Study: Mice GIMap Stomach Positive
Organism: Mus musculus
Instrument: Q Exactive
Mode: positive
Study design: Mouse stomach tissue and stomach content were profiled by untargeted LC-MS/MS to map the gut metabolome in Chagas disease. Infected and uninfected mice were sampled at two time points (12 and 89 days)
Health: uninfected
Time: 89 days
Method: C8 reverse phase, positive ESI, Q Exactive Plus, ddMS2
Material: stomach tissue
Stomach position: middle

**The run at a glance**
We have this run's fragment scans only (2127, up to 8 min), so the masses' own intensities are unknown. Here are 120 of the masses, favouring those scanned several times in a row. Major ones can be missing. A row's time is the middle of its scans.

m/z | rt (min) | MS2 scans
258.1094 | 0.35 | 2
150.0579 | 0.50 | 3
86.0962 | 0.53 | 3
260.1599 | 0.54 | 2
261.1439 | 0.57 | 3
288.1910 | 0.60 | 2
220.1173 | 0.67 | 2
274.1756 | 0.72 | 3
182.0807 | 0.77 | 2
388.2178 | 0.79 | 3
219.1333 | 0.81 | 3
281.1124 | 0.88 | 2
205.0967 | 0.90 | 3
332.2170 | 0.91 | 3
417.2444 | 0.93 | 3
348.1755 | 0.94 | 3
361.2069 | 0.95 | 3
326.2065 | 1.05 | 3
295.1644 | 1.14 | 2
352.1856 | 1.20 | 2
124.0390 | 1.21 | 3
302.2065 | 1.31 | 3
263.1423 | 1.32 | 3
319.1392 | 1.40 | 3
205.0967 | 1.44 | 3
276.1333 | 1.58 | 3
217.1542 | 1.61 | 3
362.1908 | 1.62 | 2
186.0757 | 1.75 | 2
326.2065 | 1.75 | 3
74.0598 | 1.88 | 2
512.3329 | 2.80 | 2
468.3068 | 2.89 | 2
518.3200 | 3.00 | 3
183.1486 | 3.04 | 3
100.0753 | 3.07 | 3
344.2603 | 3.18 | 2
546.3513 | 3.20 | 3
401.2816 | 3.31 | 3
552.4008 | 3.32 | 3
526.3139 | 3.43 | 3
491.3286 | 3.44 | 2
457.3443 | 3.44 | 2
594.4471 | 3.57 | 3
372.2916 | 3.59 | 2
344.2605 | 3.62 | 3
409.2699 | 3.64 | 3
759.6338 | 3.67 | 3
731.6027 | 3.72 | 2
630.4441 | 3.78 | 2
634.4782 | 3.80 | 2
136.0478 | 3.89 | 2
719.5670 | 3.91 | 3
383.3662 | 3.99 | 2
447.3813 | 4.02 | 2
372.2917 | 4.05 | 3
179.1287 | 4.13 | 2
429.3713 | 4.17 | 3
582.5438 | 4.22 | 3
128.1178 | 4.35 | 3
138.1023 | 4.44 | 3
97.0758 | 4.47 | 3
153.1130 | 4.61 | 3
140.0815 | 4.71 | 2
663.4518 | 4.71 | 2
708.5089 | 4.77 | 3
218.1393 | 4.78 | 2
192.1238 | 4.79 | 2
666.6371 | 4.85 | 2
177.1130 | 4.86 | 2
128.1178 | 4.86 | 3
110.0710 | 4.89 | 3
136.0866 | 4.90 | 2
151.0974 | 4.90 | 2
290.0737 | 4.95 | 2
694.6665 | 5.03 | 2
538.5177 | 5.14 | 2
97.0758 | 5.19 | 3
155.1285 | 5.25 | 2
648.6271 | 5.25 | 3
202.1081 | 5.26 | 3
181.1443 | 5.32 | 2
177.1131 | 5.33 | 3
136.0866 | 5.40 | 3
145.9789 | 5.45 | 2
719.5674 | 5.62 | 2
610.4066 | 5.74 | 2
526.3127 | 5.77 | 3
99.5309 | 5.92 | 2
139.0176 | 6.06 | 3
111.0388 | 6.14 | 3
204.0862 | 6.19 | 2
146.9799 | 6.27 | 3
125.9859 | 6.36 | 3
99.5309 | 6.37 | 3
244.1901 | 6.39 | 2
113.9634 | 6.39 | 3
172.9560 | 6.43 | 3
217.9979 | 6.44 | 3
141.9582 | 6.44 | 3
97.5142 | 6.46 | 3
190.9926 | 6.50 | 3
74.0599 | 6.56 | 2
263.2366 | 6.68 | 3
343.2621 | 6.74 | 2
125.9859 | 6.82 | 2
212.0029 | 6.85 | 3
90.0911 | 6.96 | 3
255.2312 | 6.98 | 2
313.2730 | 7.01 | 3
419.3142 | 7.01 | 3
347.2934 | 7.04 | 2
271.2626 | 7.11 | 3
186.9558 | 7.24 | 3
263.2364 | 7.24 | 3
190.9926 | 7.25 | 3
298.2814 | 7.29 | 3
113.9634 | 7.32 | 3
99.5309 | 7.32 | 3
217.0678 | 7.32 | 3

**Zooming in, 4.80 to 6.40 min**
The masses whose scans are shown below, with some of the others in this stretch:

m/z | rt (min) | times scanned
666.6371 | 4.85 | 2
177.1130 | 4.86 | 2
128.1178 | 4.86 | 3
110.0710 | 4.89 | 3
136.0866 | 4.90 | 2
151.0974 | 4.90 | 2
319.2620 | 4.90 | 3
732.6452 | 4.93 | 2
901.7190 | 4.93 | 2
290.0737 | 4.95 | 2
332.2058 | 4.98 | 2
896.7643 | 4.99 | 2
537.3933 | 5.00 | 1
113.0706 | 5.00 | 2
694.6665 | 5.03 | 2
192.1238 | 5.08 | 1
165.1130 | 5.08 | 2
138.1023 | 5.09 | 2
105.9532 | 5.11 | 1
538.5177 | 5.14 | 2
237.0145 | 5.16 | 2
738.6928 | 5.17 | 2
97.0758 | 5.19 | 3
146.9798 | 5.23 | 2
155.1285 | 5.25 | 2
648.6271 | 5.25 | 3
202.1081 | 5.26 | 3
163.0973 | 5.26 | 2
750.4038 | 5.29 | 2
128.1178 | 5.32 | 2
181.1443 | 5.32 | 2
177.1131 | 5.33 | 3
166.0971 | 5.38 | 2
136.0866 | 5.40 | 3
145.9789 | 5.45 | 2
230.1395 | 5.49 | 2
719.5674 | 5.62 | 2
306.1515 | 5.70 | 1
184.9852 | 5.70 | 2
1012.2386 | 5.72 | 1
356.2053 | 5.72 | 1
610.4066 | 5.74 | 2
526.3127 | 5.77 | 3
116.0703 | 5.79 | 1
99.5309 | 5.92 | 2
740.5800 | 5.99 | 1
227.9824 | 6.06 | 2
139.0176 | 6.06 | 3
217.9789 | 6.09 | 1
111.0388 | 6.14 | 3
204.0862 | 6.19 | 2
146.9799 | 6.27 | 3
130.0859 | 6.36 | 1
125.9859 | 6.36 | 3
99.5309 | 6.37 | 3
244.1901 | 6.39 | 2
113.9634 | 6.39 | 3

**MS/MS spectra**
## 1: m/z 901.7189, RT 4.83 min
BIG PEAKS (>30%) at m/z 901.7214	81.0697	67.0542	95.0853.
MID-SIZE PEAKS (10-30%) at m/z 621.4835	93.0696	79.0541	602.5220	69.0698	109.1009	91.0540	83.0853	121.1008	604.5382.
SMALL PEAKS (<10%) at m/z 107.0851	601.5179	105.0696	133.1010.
Ion formula probably C57H98NaO6+.
Peak formulas, by exact mass:
  67.0542 C5H7+
  69.0698 C5H9+
  79.0541 C6H7+
  81.0697 C6H9+
  83.0853 C6H11+
  91.0540 C7H7+
  93.0696 C7H9+
  95.0853 C7H11+
  105.0696 C8H9+
  107.0851 C8H11+
  109.1009 C8H13+
  121.1008 C9H13+
  133.1010 C10H13+
  601.5179 C39H69O4+
  621.4835 C39H66NaO4+
  901.7214 precursor

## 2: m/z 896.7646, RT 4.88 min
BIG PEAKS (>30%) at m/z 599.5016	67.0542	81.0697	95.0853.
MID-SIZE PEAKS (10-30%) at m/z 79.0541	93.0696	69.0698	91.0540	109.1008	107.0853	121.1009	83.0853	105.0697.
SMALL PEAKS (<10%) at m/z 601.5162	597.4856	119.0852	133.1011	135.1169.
Lipid: TG 54:6 (C57H98O6, [M+NH4]+).
Peak formulas, by exact mass:
  67.0542 C5H7+
  69.0698 C5H9+
  79.0541 C6H7+
  81.0697 C6H9+
  83.0853 C6H11+
  91.0540 C7H7+
  93.0696 C7H9+
  95.0853 C7H11+
  105.0697 C8H9+
  107.0853 C8H11+
  109.1008 C8H13+
  119.0852 C9H11+
  121.1009 C9H13+
  133.1011 C10H13+
  135.1169 C10H15+
  597.4856 C39H65O4+
  599.5016 C39H67O4+
  601.5162 C39H69O4+

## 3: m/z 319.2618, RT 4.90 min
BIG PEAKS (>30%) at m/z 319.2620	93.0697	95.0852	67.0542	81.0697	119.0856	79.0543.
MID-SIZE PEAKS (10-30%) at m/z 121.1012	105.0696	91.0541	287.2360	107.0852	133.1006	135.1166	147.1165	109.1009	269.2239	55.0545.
A weak lead: FA 20:3;O methyl ester, C21H36O3, [M+H-H2O]+.
Peak formulas, by exact mass:
  55.0545 C4H7+
  67.0542 C5H7+
  79.0543 C6H7+
  81.0697 C6H9+
  91.0541 C7H7+
  93.0697 C7H9+
  95.0852 C7H11+
  105.0696 C8H9+
  107.0852 C8H11+
  109.1009 C8H13+
  119.0856 C9H11+
  121.1012 C9H13+
  133.1006 C10H13+
  135.1166 C10H15+
  147.1165 C11H15+
  287.2360 C20H31O+
  319.2620 precursor

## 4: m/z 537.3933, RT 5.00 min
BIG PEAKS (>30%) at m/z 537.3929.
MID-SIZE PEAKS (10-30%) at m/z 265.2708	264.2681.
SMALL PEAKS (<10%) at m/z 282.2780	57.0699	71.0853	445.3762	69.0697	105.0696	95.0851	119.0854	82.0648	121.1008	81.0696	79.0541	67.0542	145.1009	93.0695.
Ion formula probably C36H49N4+. Likely class: Organonitrogen compounds. Another ion of the same compound would help confirm this.
Peak formulas, by exact mass:
  57.0699 C4H9+
  67.0542 C5H7+
  69.0697 C5H9+
  71.0853 C5H11+
  79.0541 C6H7+
  81.0696 C6H9+
  82.0648 C5H8N+
  93.0695 C7H9+
  95.0851 C7H11+
  105.0696 C8H9+
  119.0854 C9H11+
  121.1008 C9H13+
  145.1009 C11H13+
  264.2681 C18H34N+
  537.3929 precursor

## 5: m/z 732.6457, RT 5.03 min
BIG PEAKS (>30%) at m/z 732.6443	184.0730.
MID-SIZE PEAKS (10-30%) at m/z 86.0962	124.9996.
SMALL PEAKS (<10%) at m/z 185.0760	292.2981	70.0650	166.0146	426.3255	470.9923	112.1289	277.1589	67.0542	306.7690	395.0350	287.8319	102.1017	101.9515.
Fragments with one fitting formula: 86.0962 C5H12N+, 70.0650 C4H8N+. No confident formula. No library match.

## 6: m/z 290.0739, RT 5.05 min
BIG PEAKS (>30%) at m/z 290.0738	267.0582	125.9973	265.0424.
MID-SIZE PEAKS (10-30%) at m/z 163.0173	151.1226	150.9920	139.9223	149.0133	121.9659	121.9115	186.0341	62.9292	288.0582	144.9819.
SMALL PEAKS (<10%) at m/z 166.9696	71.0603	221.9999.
Fragments with one fitting formula: 71.0603 C3H7N2+. No confident formula. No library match.

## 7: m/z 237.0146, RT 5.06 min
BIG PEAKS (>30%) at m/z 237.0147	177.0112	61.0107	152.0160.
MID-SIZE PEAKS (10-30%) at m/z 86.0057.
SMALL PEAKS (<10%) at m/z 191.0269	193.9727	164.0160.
Tentatively 2-(4,5-dihydro-1,3-thiazol-2-yl)-1,3-benzothiazol-6-ol, Oc1ccc2nc(C3=NCCS3)sc2c1 (C10H8N2OS2, [M+H]+). Likely class: Benzothiazoles.
Ranked candidates for C10H8N2OS2 [M+H]+:
  2-(4,5-dihydro-1,3-thiazol-2-yl)-1,3-benzothiazol-6-ol, Oc1ccc2nc(C3=NCCS3)sc2c1 0.54
  other 0.46
Peak formulas, by exact mass:
  61.0107 C2H5S+
  86.0057 C3H4NS+
  152.0160 C7H6NOS+
  164.0160 C8H6NOS+
  177.0112 C8H5N2OS+
  191.0269 C9H7N2OS+
  237.0147 precursor

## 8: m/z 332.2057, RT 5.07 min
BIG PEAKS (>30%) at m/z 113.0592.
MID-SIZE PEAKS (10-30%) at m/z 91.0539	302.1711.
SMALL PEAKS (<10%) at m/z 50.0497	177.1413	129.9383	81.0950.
Ion formula probably C16H30NO6+. A better scan would help confirm this.
Peak formulas, by exact mass:
  91.0539 C7H7+
  113.0592 C6H9O2+

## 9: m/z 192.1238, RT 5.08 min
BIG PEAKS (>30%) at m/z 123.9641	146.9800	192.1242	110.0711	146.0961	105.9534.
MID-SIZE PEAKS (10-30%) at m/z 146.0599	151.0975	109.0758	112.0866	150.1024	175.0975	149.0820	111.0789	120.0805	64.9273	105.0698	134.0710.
Ion formula probably C9H14N5+.

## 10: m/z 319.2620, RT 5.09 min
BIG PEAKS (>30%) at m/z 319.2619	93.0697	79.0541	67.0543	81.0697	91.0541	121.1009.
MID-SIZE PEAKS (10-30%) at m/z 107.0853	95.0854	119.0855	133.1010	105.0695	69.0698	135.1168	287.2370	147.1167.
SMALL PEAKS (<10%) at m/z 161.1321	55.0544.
A weak lead: FA 20:3;O methyl ester, C21H36O3, [M+H-H2O]+.
Peak formulas, by exact mass:
  55.0544 C4H7+
  67.0543 C5H7+
  69.0698 C5H9+
  79.0541 C6H7+
  81.0697 C6H9+
  91.0541 C7H7+
  93.0697 C7H9+
  95.0854 C7H11+
  105.0695 C8H9+
  107.0853 C8H11+
  119.0855 C9H11+
  121.1009 C9H13+
  133.1010 C10H13+
  135.1168 C10H15+
  147.1167 C11H15+
  161.1321 C12H17+
  287.2370 C20H31O+
  319.2619 precursor

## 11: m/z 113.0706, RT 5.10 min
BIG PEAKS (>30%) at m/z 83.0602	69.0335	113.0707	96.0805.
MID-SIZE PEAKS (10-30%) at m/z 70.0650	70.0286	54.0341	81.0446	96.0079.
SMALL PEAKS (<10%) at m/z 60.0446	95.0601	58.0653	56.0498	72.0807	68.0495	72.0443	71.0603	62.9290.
C5H9N2O+; most likely C5H8N2O as [M+H]+. No structure assigned.
Ranked candidates for C5H8N2O [M+H]+:
  2H-pyrimidin-1-ylmethanol, OCN1C=CC=NC1 0.13
  other 0.87
Peak formulas, by exact mass:
  54.0341 C3H4N+
  56.0498 C3H6N+
  58.0653 C3H8N+
  60.0446 C2H6NO+
  68.0495 C4H6N+
  69.0335 C4H5O+
  70.0286 C3H4NO+
  70.0650 C4H8N+
  72.0443 C3H6NO+
  81.0446 C4H5N2+
  83.0602 C4H7N2+
  95.0601 C5H7N2+
  113.0707 precursor

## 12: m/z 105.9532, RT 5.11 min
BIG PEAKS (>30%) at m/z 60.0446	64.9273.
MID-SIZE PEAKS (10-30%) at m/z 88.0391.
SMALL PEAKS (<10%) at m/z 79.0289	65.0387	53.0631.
No confident formula. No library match.

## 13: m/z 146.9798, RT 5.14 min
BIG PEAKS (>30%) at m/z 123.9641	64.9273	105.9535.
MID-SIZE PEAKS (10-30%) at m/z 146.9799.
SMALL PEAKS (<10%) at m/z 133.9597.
Reads as inorganic or metal-containing ion.

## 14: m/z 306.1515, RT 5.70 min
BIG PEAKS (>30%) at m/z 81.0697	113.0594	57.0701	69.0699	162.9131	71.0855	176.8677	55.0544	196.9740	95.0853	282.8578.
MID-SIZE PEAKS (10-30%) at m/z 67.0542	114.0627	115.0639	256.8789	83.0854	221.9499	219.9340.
Fragments with one fitting formula: 113.0594 C6H9O2+, 95.0853 C7H11+, 83.0854 C6H11+, 81.0697 C6H9+, 71.0855 C5H11+, 69.0699 C5H9+, 67.0542 C5H7+, 57.0701 C4H9+, 55.0544 C4H7+. Formula candidates: C17H24NO2S+, score 0.32. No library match.

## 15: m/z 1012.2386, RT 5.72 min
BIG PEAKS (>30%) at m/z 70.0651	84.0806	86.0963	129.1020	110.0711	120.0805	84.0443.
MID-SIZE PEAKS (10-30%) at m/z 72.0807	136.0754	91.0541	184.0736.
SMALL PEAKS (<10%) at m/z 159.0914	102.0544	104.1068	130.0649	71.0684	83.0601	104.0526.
Fragments with one fitting formula: 159.0914 C10H11N2+, 136.0754 C8H10NO+, 130.0649 C9H8N+, 129.1020 C6H13N2O+, 120.0805 C8H10N+, 110.0711 C5H8N3+, 104.1068 C5H14NO+, 102.0544 C4H8NO2+, 91.0541 C7H7+, 86.0963 C5H12N+, 84.0806 C5H10N+, 84.0443 C4H6NO+, 83.0601 C4H7N2+, 72.0807 C4H10N+, 70.0651 C4H8N+. No confident formula. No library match.

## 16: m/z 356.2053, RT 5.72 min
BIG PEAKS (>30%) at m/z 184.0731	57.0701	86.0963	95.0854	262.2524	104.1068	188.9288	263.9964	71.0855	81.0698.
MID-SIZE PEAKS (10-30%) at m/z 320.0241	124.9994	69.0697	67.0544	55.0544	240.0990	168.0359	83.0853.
Fragments with one fitting formula: 104.1068 C5H14NO+, 95.0854 C7H11+, 86.0963 C5H12N+, 83.0853 C6H11+, 81.0698 C6H9+, 71.0855 C5H11+, 69.0697 C5H9+, 67.0544 C5H7+, 57.0701 C4H9+, 55.0544 C4H7+. Formula candidates: C18H30NO6+, score 0.28. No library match.

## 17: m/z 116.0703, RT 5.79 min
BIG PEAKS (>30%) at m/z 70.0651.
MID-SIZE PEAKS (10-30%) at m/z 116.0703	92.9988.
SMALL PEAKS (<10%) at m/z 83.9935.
Ion formula C5H10NO2+; adduct and structure open. May be an in-source fragment.
Peak formulas, by exact mass:
  70.0651 C4H8N+
  116.0703 precursor

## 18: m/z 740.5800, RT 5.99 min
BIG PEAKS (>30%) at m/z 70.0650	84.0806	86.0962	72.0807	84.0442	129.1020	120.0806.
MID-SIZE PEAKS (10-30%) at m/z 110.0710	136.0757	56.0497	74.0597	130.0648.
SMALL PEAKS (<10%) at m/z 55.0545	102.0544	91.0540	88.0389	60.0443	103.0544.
Fragments with one fitting formula: 136.0757 C8H10NO+, 130.0648 C9H8N+, 129.1020 C6H13N2O+, 120.0806 C8H10N+, 110.0710 C5H8N3+, 102.0544 C4H8NO2+, 91.0540 C7H7+, 88.0389 C3H6NO2+, 86.0962 C5H12N+, 84.0806 C5H10N+, 84.0442 C4H6NO+, 74.0597 C3H8NO+, 72.0807 C4H10N+, 70.0650 C4H8N+, 60.0443 C2H6NO+, 56.0497 C3H6N+, 55.0545 C4H7+. No confident formula. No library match.

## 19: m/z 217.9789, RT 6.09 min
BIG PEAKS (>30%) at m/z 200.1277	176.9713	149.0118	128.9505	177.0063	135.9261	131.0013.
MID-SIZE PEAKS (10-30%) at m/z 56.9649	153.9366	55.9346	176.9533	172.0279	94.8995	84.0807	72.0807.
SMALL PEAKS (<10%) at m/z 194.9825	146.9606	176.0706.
Reads as inorganic or metal-containing ion. A better scan would help confirm this.

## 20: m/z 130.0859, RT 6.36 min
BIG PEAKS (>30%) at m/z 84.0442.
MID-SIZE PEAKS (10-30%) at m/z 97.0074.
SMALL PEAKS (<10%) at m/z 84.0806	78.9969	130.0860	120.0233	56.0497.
Ion formula C6H12NO2+; adduct and structure open.
Peak formulas, by exact mass:
  84.0442 C4H6NO+
  84.0806 C5H10N+
  130.0860 precursor

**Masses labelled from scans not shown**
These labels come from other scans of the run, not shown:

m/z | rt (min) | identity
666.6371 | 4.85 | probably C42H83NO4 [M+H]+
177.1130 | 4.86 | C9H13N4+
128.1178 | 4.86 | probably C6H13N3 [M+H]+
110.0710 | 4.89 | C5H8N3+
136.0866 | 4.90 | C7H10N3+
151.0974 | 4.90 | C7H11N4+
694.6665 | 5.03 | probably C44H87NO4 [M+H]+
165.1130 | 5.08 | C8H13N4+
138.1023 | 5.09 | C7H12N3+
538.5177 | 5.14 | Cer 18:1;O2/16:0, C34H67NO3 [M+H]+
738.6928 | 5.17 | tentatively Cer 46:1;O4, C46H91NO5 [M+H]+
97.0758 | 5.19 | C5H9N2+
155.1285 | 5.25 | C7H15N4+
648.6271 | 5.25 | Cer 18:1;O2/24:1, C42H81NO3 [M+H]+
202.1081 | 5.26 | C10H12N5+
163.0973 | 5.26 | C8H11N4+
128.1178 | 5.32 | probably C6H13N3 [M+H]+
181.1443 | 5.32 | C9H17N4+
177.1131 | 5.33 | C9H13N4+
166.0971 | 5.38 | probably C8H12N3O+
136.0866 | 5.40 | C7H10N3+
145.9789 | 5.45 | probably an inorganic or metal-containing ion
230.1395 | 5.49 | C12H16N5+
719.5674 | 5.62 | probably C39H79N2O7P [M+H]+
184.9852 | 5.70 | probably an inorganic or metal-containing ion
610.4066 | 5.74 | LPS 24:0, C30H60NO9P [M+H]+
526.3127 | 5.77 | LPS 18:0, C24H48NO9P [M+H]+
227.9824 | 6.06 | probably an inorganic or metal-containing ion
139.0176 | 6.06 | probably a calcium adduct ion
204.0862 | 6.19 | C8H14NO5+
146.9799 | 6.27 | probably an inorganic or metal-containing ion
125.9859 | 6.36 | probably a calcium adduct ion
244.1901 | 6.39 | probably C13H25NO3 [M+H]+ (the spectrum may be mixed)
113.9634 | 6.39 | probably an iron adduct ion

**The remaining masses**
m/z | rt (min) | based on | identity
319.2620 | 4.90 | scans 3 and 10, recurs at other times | tentatively FA 20:3;O methyl ester, C21H36O3 [M+H-H2O]+ (perhaps background, or a peak's tail)
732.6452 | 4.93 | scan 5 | unknown
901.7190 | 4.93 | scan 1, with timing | probably [M+Na]+ of the molecule that gives 896.7643 (TG 54:6)
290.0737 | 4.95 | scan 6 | unknown
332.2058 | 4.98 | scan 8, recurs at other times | tentatively C16H30NO6+ (perhaps background, or a peak's tail)
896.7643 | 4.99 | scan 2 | TG 54:6, C57H98O6 [M+NH4]+
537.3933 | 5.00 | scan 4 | tentatively C36H49N4+
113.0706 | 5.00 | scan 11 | probably C5H8N2O [M+H]+
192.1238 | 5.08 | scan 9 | tentatively C9H14N5+
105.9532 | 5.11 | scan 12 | unknown
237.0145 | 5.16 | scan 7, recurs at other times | tentatively 2-(4,5-dihydro-1,3-thiazol-2-yl)-1,3-benzothiazol-6-ol, C10H8N2OS2 [M+H]+ (perhaps background, or a peak's tail)
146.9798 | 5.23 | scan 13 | probably an inorganic or metal-containing ion
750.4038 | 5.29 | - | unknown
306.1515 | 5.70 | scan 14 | unknown
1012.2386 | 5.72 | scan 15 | unknown
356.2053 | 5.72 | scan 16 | unknown
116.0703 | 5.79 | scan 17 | C5H10NO2+
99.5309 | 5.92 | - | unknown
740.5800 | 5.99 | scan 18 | unknown
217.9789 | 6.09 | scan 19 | probably an inorganic or metal-containing ion
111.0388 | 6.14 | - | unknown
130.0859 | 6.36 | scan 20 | C6H12NO2+
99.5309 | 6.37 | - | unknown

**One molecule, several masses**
- At 4.99 min, 2 masses probably come from one molecule, TG 54:6 (C57H98O6): 896.7643 [M+NH4]+ and 901.7190 [M+Na]+.